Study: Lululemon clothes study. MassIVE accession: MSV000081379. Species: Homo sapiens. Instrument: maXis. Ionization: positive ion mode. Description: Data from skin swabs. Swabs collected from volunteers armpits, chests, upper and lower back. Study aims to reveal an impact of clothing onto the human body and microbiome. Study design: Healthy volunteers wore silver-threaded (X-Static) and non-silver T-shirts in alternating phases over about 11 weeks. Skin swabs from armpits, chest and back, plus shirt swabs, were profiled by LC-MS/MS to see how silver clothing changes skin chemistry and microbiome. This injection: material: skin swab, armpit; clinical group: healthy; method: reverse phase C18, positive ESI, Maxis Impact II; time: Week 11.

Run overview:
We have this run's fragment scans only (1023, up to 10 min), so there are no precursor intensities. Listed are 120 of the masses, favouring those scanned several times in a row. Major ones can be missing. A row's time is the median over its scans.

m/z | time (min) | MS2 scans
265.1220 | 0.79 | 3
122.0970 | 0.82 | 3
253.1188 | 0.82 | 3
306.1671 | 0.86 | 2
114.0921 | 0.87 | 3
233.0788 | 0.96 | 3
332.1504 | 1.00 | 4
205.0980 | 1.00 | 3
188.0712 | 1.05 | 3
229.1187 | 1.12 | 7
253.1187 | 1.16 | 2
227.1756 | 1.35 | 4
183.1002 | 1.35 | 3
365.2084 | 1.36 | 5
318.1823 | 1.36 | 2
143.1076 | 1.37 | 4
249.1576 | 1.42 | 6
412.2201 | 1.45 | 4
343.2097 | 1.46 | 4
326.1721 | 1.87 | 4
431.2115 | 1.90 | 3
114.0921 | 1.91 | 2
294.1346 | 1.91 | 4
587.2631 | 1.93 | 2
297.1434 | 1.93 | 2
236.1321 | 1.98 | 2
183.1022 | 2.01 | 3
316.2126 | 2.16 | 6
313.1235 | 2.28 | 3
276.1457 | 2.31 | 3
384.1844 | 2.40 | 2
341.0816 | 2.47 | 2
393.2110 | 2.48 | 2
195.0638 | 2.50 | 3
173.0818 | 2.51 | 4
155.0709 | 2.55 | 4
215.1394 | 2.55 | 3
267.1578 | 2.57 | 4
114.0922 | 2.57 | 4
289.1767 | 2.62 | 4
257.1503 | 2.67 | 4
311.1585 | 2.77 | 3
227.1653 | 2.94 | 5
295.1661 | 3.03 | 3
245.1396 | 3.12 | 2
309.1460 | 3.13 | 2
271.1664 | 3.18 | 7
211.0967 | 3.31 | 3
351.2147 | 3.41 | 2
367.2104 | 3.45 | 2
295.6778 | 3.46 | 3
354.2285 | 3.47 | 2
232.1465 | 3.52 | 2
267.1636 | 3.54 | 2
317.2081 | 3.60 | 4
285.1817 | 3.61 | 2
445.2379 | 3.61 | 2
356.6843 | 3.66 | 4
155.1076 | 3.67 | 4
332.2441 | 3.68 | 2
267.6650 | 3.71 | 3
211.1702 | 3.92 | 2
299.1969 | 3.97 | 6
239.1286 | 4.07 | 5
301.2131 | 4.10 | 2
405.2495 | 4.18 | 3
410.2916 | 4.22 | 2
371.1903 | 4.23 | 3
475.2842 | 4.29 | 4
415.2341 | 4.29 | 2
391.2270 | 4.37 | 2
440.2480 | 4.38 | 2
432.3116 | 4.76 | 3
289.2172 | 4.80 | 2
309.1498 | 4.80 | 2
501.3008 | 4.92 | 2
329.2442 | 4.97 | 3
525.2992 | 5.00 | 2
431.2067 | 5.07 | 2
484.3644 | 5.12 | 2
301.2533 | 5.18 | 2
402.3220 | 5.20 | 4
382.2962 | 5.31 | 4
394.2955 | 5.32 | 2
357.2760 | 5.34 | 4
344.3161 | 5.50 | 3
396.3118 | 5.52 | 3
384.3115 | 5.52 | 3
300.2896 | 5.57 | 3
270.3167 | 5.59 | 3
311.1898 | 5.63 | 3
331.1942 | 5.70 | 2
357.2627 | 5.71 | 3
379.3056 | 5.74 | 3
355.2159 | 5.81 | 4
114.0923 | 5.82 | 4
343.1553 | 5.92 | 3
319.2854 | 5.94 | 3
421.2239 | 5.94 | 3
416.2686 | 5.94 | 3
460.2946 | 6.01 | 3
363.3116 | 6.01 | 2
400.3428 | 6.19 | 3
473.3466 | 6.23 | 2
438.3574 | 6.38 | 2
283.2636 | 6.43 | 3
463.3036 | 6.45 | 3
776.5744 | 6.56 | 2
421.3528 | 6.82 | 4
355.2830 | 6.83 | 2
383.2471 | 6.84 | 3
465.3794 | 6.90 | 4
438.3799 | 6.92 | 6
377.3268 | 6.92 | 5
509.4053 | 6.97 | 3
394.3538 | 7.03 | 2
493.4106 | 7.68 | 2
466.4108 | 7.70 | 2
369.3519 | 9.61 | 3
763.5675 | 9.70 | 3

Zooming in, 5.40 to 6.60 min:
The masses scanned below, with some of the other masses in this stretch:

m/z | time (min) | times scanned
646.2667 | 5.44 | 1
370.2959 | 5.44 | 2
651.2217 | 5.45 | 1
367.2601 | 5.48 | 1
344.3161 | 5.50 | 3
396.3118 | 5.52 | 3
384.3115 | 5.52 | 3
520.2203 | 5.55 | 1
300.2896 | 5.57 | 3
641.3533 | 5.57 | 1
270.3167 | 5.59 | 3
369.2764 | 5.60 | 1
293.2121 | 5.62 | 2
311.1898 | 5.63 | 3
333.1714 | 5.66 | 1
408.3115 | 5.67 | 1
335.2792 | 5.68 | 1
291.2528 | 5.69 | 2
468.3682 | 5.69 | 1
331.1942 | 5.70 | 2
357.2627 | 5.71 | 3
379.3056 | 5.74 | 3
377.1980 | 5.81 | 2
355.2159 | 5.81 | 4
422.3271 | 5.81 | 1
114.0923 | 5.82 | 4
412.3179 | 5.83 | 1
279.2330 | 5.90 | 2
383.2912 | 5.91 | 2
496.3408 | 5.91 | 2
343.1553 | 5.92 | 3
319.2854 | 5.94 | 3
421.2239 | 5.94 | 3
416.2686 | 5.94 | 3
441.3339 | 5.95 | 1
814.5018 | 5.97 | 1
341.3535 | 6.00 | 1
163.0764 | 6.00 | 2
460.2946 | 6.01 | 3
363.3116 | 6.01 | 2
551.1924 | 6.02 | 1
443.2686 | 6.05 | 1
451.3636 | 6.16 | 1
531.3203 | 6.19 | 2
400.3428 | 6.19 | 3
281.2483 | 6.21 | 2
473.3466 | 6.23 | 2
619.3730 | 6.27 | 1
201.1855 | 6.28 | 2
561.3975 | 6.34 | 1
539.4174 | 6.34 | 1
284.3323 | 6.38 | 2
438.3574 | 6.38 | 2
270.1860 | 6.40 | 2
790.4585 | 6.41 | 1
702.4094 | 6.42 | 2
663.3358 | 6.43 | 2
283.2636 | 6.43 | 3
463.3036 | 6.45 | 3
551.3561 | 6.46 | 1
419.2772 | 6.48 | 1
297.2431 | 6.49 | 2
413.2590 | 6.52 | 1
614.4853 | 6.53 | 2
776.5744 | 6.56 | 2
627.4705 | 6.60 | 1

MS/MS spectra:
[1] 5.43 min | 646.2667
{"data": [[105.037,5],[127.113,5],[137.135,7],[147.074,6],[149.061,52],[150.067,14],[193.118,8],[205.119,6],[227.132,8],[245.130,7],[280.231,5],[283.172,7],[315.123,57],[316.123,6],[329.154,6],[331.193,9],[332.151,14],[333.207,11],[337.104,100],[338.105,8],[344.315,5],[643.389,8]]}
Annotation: Likely Diethylene glycol dibenzoate, O=C(OCCOCCOC(=O)c1ccccc1)c1ccccc1 (C18H18O5, [2M+NH4]+). Another ion of the same compound would help confirm this.
Peak formulas, by exact mass: 333.207 C20H29O4+; 332.151 C18H22NO5+; 331.193 C20H27O4+; 329.154 C23H21O2+; 316.123 C10H22NO10+; 315.123 C18H19O5+; 245.130 C19H17+; 149.061 C9H9O2+ (*CCOC(=O)c1ccccc1); 127.113 C8H15O+

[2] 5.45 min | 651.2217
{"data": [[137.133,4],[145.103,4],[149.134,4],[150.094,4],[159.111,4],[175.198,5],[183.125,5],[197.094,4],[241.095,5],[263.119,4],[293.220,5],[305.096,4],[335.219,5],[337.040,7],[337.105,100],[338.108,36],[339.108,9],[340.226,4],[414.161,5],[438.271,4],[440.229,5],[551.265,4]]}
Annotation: Appears at about the same time as scan 1, and together they fit one molecule, C18H18O5, as [2M+NH4]+ there and [2M+Na]+ here. Likely Diethylene glycol dibenzoate, O=C(OCCOCCOC(=O)c1ccccc1)c1ccccc1 (C18H18O5, [2M+Na]+). Another ion of the same compound would help confirm this.
Peak formulas, by exact mass: 241.095 C8H17O8+; 149.134 C11H17+; 145.103 C11H13+

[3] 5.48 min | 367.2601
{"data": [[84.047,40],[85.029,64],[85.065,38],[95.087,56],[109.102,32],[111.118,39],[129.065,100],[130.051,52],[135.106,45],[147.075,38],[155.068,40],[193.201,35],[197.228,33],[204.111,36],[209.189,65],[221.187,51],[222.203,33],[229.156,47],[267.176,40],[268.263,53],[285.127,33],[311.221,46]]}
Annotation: Low-mass fragments fit 147.075 C5H11N2O3+, 111.118 C8H15+, 95.087 C7H11+, 85.029 C4H5O2+. Tentative formulas, best first: C20H35N2O4+, score 0.29. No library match.

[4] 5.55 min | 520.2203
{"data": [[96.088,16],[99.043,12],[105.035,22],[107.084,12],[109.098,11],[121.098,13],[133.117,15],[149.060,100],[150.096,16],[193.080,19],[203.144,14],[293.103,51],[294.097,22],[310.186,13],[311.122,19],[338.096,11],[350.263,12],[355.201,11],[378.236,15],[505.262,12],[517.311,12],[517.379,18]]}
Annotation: No confident formula. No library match.

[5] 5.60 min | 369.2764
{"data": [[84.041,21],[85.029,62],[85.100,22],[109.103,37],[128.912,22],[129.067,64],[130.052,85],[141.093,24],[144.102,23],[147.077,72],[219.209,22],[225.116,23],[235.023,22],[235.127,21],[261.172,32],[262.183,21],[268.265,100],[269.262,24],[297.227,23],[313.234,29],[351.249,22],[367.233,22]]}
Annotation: Likely formula C20H36N2O4 ([M+H]+, ion C20H37N2O4+). A better scan would help confirm this.
Peak formulas, by exact mass: 268.265 C17H34NO+; 147.077 C5H11N2O3+; 144.102 C7H14NO2+; 130.052 C5H8NO3+; 129.067 C5H9N2O2+; 109.103 C8H13+; 85.100 C6H13+; 85.029 C4H5O2+

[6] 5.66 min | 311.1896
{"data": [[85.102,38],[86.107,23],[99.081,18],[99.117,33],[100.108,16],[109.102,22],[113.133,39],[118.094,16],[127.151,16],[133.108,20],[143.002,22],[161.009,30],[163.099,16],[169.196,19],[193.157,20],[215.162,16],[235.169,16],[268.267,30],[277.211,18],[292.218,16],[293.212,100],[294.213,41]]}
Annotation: Low-mass fragments fit 169.196 C12H25+, 113.133 C8H17+, 99.117 C7H15+, 85.102 C6H13+. No confident formula. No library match.

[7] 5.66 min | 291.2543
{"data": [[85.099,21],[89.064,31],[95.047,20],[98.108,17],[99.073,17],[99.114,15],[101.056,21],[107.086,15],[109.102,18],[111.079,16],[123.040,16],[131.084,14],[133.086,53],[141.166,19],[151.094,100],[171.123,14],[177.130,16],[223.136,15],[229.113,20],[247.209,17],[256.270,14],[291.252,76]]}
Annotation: Ion formula probably C16H35O4+. Some main peaks are unassigned, so the spectrum may be mixed.

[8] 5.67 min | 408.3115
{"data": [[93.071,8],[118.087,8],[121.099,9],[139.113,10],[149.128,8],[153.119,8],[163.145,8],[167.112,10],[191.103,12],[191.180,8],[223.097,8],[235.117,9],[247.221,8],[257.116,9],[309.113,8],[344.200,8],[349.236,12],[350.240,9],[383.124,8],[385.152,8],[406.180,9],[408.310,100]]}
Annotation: Ion formula probably C24H42NO4+. A better scan would help confirm this.

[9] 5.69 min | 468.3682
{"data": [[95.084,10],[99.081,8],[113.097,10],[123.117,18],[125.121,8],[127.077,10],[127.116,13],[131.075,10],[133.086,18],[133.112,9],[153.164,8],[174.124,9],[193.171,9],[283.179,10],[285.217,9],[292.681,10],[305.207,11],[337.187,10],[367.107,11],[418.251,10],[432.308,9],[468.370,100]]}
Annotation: Ion formula probably C27H50NO5+.

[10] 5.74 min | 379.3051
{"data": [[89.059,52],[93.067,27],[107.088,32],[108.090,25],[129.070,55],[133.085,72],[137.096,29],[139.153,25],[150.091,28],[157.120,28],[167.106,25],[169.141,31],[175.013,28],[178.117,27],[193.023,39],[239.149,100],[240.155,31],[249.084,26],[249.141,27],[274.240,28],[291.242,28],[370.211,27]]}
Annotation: Low-mass fragments fit 89.059 C4H9O2+. No confident formula. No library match.

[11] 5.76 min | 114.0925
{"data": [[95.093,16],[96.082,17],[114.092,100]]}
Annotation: Likely formula C6H11NO ([M+H]+, ion C6H12NO+). A better scan would help confirm this.
Peak formulas, by exact mass: 114.092 C6H12NO+ precursor; 96.082 C6H10N+ (loss of H2O)

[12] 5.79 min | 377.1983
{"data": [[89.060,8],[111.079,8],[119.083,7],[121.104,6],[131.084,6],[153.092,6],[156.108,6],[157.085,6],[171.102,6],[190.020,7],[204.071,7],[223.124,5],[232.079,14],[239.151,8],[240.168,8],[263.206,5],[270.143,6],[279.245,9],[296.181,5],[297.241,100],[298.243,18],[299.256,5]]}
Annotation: Likely formula C16H34O6S ([M+Na]+, ion C16H34NaO6S+). A better scan would help confirm this.
Structure candidates for C16H34O6S [M+Na]+, most likely first: 2-(2-dodecoxyethoxy)ethyl hydrogen sulfate, CCCCCCCCCCCCOCCOCCOS(=O)(=O)O (33%); other (67%)
Peak formulas, by exact mass: 297.241 C16H34NaO3+ (loss of SO3); 263.206 C14H31O2S+; 239.151 C10H23O6+; 171.102 C9H15O3+; 153.092 C9H13O2+; 89.060 C4H9O2+

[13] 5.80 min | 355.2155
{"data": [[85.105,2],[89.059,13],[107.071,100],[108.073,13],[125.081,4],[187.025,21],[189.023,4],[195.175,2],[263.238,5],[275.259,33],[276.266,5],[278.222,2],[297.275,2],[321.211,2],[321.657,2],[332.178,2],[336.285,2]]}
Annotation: Appears at about the same time as scan 12, and together they fit one molecule, C16H34O6S, as [M+Na]+ there and [M+H]+ here. Likely 2-(2-dodecoxyethoxy)ethyl hydrogen sulfate, CCCCCCCCCCCCOCCOCCOS(=O)(=O)O or a close isomer (C16H34O6S, [M+H]+). Likely class: Organic sulfuric acids and derivatives.
Peak formulas, by exact mass: 275.259 C16H35O3+ (loss of SO3); 107.071 C4H11O3+; 89.059 C4H9O2+

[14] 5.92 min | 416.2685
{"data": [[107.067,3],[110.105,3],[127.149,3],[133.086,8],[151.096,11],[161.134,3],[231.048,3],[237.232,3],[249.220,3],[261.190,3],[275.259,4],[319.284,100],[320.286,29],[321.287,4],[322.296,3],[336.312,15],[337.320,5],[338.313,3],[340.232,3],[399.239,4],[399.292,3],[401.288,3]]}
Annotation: Tentatively 2-[2-(2-dodecoxyethoxy)ethoxy]ethyl hydrogen sulfate, CCCCCCCCCCCCOCCOCCOCCOS(=O)(=O)O or a related isomer (C18H38O7S, [M+NH4]+).
Peak formulas, by exact mass: 399.239 C18H39O7S+ (loss of NH3); 319.284 C18H39O4+ (loss of H3NO3S); 151.096 C6H15O4+; 133.086 C6H13O3+

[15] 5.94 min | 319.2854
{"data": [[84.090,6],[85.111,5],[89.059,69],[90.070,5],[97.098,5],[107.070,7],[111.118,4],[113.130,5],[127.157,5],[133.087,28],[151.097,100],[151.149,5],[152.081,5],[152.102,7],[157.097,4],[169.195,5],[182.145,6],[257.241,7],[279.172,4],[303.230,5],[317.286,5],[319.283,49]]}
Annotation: Likely formula C18H38O4 ([M+H]+, ion C18H39O4+).
Peak formulas, by exact mass: 319.283 C18H39O4+ precursor; 169.195 C12H25+; 151.149 C11H19+; 151.097 C6H15O4+; 111.118 C8H15+; 107.070 C4H11O3+

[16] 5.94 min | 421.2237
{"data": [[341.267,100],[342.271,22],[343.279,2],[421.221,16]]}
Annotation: Elutes with scan 14, and together they fit one molecule, C18H38O7S, as [M+NH4]+ there and [M+Na]+ here. Likely 2-[2-(2-dodecoxyethoxy)ethoxy]ethyl hydrogen sulfate, CCCCCCCCCCCCOCCOCCOCCOS(=O)(=O)O or a close isomer (C18H38O7S, [M+Na]+).
Peak formulas, by exact mass: 421.221 C18H38NaO7S+ precursor; 341.267 C18H38NaO4+ (loss of SO3)

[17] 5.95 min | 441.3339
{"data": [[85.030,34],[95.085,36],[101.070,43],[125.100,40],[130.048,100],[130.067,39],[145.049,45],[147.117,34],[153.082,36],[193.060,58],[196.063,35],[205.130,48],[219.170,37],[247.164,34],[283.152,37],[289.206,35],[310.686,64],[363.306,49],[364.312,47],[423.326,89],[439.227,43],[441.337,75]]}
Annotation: Precursor loses H2O to 423.326. Low-mass fragments fit 101.070 C4H9N2O+, 85.030 C4H5O2+. No confident formula. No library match.

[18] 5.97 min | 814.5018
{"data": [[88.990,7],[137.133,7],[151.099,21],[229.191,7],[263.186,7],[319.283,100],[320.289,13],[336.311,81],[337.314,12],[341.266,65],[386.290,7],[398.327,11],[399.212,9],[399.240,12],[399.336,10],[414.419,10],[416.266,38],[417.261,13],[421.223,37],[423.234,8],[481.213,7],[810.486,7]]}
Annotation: Elutes with scan 16, and the two masses fit one molecule, C18H38O7S, as [M+Na]+ there and [2M+NH4]+ here. Tentatively 2-[2-(2-dodecoxyethoxy)ethoxy]ethyl hydrogen sulfate, CCCCCCCCCCCCOCCOCCOCCOS(=O)(=O)O or a related isomer (C18H38O7S, [2M+NH4]+). Another ion of the same compound would help confirm this.
Peak formulas, by exact mass: 398.327 C23H44NO4+; 341.266 C20H37O4+; 319.283 C18H39O4+; 137.133 C10H17+

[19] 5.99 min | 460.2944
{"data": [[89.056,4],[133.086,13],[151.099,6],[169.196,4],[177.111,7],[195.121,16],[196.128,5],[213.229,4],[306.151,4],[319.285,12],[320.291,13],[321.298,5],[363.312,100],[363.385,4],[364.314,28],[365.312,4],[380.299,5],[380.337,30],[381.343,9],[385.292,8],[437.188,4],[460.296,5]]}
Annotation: Tentatively CCCCCCCCCCCCOCCOCCOCCOCCOS(=O)(=O)O or a related isomer (C20H42O8S, [M+NH4]+).
Peak formulas, by exact mass: 460.296 C20H46NO8S+ precursor; 380.299 C19H42NO6+ (loss of CH4O2S); 363.312 C20H43O5+ (loss of H3NO3S); 319.285 C18H39O4+; 177.111 C8H17O4+; 169.196 C12H25+; 133.086 C6H13O3+

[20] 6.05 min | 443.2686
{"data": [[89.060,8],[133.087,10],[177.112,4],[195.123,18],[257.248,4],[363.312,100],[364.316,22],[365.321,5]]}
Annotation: Comes out with scan 19, and together they fit one molecule, C20H42O8S, as [M+NH4]+ there and [M+H]+ here. Likely CCCCCCCCCCCCOCCOCCOCCOCCOS(=O)(=O)O or a close isomer (C20H42O8S, [M+H]+). Likely class: Organic sulfuric acids and derivatives.
Peak formulas, by exact mass: 363.312 C20H43O5+ (loss of SO3); 195.123 C8H19O5+; 177.112 C8H17O4+; 133.087 C6H13O3+; 89.060 C4H9O2+

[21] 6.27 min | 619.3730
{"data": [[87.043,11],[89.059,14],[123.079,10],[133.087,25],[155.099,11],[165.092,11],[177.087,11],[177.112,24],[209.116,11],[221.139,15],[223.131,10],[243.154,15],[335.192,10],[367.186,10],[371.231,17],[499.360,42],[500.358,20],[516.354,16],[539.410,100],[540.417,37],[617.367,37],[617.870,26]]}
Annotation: Low-mass fragments fit 89.059 C4H9O2+, 87.043 C4H7O2+. No confident formula. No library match.

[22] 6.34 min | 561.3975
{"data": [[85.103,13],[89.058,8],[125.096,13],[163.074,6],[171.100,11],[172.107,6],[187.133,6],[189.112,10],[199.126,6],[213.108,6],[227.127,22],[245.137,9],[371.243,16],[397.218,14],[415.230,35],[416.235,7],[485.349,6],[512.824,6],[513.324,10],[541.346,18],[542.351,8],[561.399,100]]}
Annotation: Ion formula probably C28H58NaO9+. Another ion of the same compound would help confirm this.

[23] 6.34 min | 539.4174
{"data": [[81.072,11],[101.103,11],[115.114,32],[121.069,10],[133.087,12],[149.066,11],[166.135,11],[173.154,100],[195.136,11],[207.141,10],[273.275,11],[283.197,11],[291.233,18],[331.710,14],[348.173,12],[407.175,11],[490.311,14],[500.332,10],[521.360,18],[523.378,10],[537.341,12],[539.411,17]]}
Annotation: Ion formula C28H59O9+; adduct and structure open. A better scan would help confirm this.

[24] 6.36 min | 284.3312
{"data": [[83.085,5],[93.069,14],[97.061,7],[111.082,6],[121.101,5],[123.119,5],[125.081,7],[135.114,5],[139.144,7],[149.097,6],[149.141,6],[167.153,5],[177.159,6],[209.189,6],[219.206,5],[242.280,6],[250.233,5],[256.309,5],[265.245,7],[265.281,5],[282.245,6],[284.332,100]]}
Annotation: Low-mass fragments fit 83.085 C6H11+. No confident formula. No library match.

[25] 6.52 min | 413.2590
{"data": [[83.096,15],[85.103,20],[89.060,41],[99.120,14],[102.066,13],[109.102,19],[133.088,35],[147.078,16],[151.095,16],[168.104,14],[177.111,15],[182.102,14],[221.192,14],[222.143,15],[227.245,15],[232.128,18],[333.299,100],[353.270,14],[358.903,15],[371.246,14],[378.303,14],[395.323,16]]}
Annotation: Precursor loses C2H2O to 371.246. Low-mass fragments fit 109.102 C8H13+, 89.060 C4H9O2+, 85.103 C6H13+. No confident formula. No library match.

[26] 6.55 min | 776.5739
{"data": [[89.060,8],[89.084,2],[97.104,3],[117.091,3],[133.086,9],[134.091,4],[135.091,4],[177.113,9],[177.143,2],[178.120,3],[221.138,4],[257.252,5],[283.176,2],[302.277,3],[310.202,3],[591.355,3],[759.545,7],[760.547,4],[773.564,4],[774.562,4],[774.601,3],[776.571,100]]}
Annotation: Ion formula probably C38H82NO14+.
Peak formulas, by exact mass: 776.571 C38H82NO14+ precursor; 759.545 C38H79O14+ (loss of NH3); 591.355 C26H55O14+; 310.202 C17H28NO4+; 283.176 C12H27O7+; 221.138 C10H21O5+; 177.113 C8H17O4+; 133.086 C6H13O3+; 117.091 C6H13O2+; 89.060 C4H9O2+

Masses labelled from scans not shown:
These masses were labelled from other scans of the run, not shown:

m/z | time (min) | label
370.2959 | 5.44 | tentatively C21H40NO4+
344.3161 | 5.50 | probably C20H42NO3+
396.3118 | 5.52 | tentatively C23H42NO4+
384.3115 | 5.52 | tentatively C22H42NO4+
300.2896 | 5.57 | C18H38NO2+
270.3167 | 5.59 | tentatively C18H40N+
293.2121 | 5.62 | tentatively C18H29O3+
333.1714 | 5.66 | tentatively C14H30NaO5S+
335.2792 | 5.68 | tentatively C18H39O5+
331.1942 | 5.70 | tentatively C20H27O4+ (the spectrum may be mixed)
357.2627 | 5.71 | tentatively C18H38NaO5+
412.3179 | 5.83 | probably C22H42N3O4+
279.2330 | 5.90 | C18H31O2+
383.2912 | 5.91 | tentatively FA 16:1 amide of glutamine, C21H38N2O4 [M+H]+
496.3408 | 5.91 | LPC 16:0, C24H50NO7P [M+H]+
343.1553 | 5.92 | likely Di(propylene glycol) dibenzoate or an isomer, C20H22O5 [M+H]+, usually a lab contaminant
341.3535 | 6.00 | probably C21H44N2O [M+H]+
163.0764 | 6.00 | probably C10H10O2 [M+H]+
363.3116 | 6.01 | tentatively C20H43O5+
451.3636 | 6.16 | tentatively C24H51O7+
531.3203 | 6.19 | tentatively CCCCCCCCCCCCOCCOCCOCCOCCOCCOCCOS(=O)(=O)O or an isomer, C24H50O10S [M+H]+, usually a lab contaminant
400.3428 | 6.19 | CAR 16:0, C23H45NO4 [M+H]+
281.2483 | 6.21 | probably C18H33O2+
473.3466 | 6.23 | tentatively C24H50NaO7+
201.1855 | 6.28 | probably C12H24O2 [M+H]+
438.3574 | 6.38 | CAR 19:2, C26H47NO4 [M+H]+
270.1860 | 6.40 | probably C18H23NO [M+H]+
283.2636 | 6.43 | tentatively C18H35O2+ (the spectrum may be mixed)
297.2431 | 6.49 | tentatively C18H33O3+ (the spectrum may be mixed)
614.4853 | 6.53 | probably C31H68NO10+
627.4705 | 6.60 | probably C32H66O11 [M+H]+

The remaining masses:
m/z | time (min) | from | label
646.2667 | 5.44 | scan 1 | likely Diethylene glycol dibenzoate, C18H18O5 [2M+NH4]+, usually a lab contaminant
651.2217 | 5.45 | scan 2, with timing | probably [2M+Na]+ of the molecule that gives 646.2667 (likely Diethylene glycol dibenzoate), usually a lab contaminant
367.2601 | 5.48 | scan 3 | not assigned
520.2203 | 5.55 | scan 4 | not assigned
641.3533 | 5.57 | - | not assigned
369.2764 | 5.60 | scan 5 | probably C20H36N2O4 [M+H]+
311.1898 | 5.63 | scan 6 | not assigned
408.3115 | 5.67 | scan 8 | tentatively C24H42NO4+
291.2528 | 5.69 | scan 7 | tentatively C16H35O4+ (the spectrum may be mixed)
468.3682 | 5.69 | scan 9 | tentatively C27H50NO5+
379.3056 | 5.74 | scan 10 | not assigned
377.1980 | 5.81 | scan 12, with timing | probably [M+Na]+ of the molecule that gives 355.2159 (likely 2-(2-dodecoxyethoxy)ethyl hydrogen sulfate or an isomer), usually a lab contaminant
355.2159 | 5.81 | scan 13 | likely 2-(2-dodecoxyethoxy)ethyl hydrogen sulfate or an isomer, C16H34O6S [M+H]+, usually a lab contaminant
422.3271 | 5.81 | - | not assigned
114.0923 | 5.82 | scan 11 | probably C6H11NO [M+H]+
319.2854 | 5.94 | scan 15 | probably C18H38O4 [M+H]+
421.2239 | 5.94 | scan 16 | likely 2-[2-(2-dodecoxyethoxy)ethoxy]ethyl hydrogen sulfate or an isomer, C18H38O7S [M+Na]+, usually a lab contaminant
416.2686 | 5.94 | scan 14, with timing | probably [M+NH4]+ of the molecule that gives 421.2239 (C18H38O7S), usually a lab contaminant
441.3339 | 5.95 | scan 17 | not assigned
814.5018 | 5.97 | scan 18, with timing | probably [2M+NH4]+ of the molecule that gives 421.2239 (C18H38O7S), usually a lab contaminant
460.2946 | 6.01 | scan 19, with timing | probably [M+NH4]+ of the molecule that gives 443.2686 (likely CCCCCCCCCCCCOCCOCCOCCOCCOS(=O)(=O)O or an isomer), usually a lab contaminant
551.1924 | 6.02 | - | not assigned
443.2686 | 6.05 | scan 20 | likely CCCCCCCCCCCCOCCOCCOCCOCCOS(=O)(=O)O or an isomer, C20H42O8S [M+H]+, usually a lab contaminant
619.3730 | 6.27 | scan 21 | not assigned
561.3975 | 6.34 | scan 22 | tentatively C28H58NaO9+
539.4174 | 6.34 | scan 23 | probably C28H59O9+
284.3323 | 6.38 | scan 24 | not assigned
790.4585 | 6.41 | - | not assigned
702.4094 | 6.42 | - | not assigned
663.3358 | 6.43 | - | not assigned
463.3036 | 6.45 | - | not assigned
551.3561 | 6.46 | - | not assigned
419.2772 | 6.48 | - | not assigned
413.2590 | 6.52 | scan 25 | not assigned
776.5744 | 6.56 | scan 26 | tentatively C38H82NO14+

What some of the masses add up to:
- At 5.44 min, 2 masses probably come from one molecule, likely Diethylene glycol dibenzoate (C18H18O5), usually a lab contaminant: 646.2667 [2M+NH4]+ and 651.2217 [2M+Na]+.
- At 5.81 min, 2 masses probably come from one molecule, likely 2-(2-dodecoxyethoxy)ethyl hydrogen sulfate or an isomer (C16H34O6S), usually a lab contaminant: 355.2159 [M+H]+ and 377.1980 [M+Na]+.
- At 5.94 min, 3 masses probably come from one molecule, likely 2-[2-(2-dodecoxyethoxy)ethoxy]ethyl hydrogen sulfate or an isomer (C18H38O7S), usually a lab contaminant: 421.2239 [M+Na]+, 416.2686 [M+NH4]+ and 814.5018 [2M+NH4]+.
- At 6.05 min, 2 masses probably come from one molecule, likely CCCCCCCCCCCCOCCOCCOCCOCCOS(=O)(=O)O or an isomer (C20H42O8S), usually a lab contaminant: 443.2686 [M+H]+ and 460.2946 [M+NH4]+.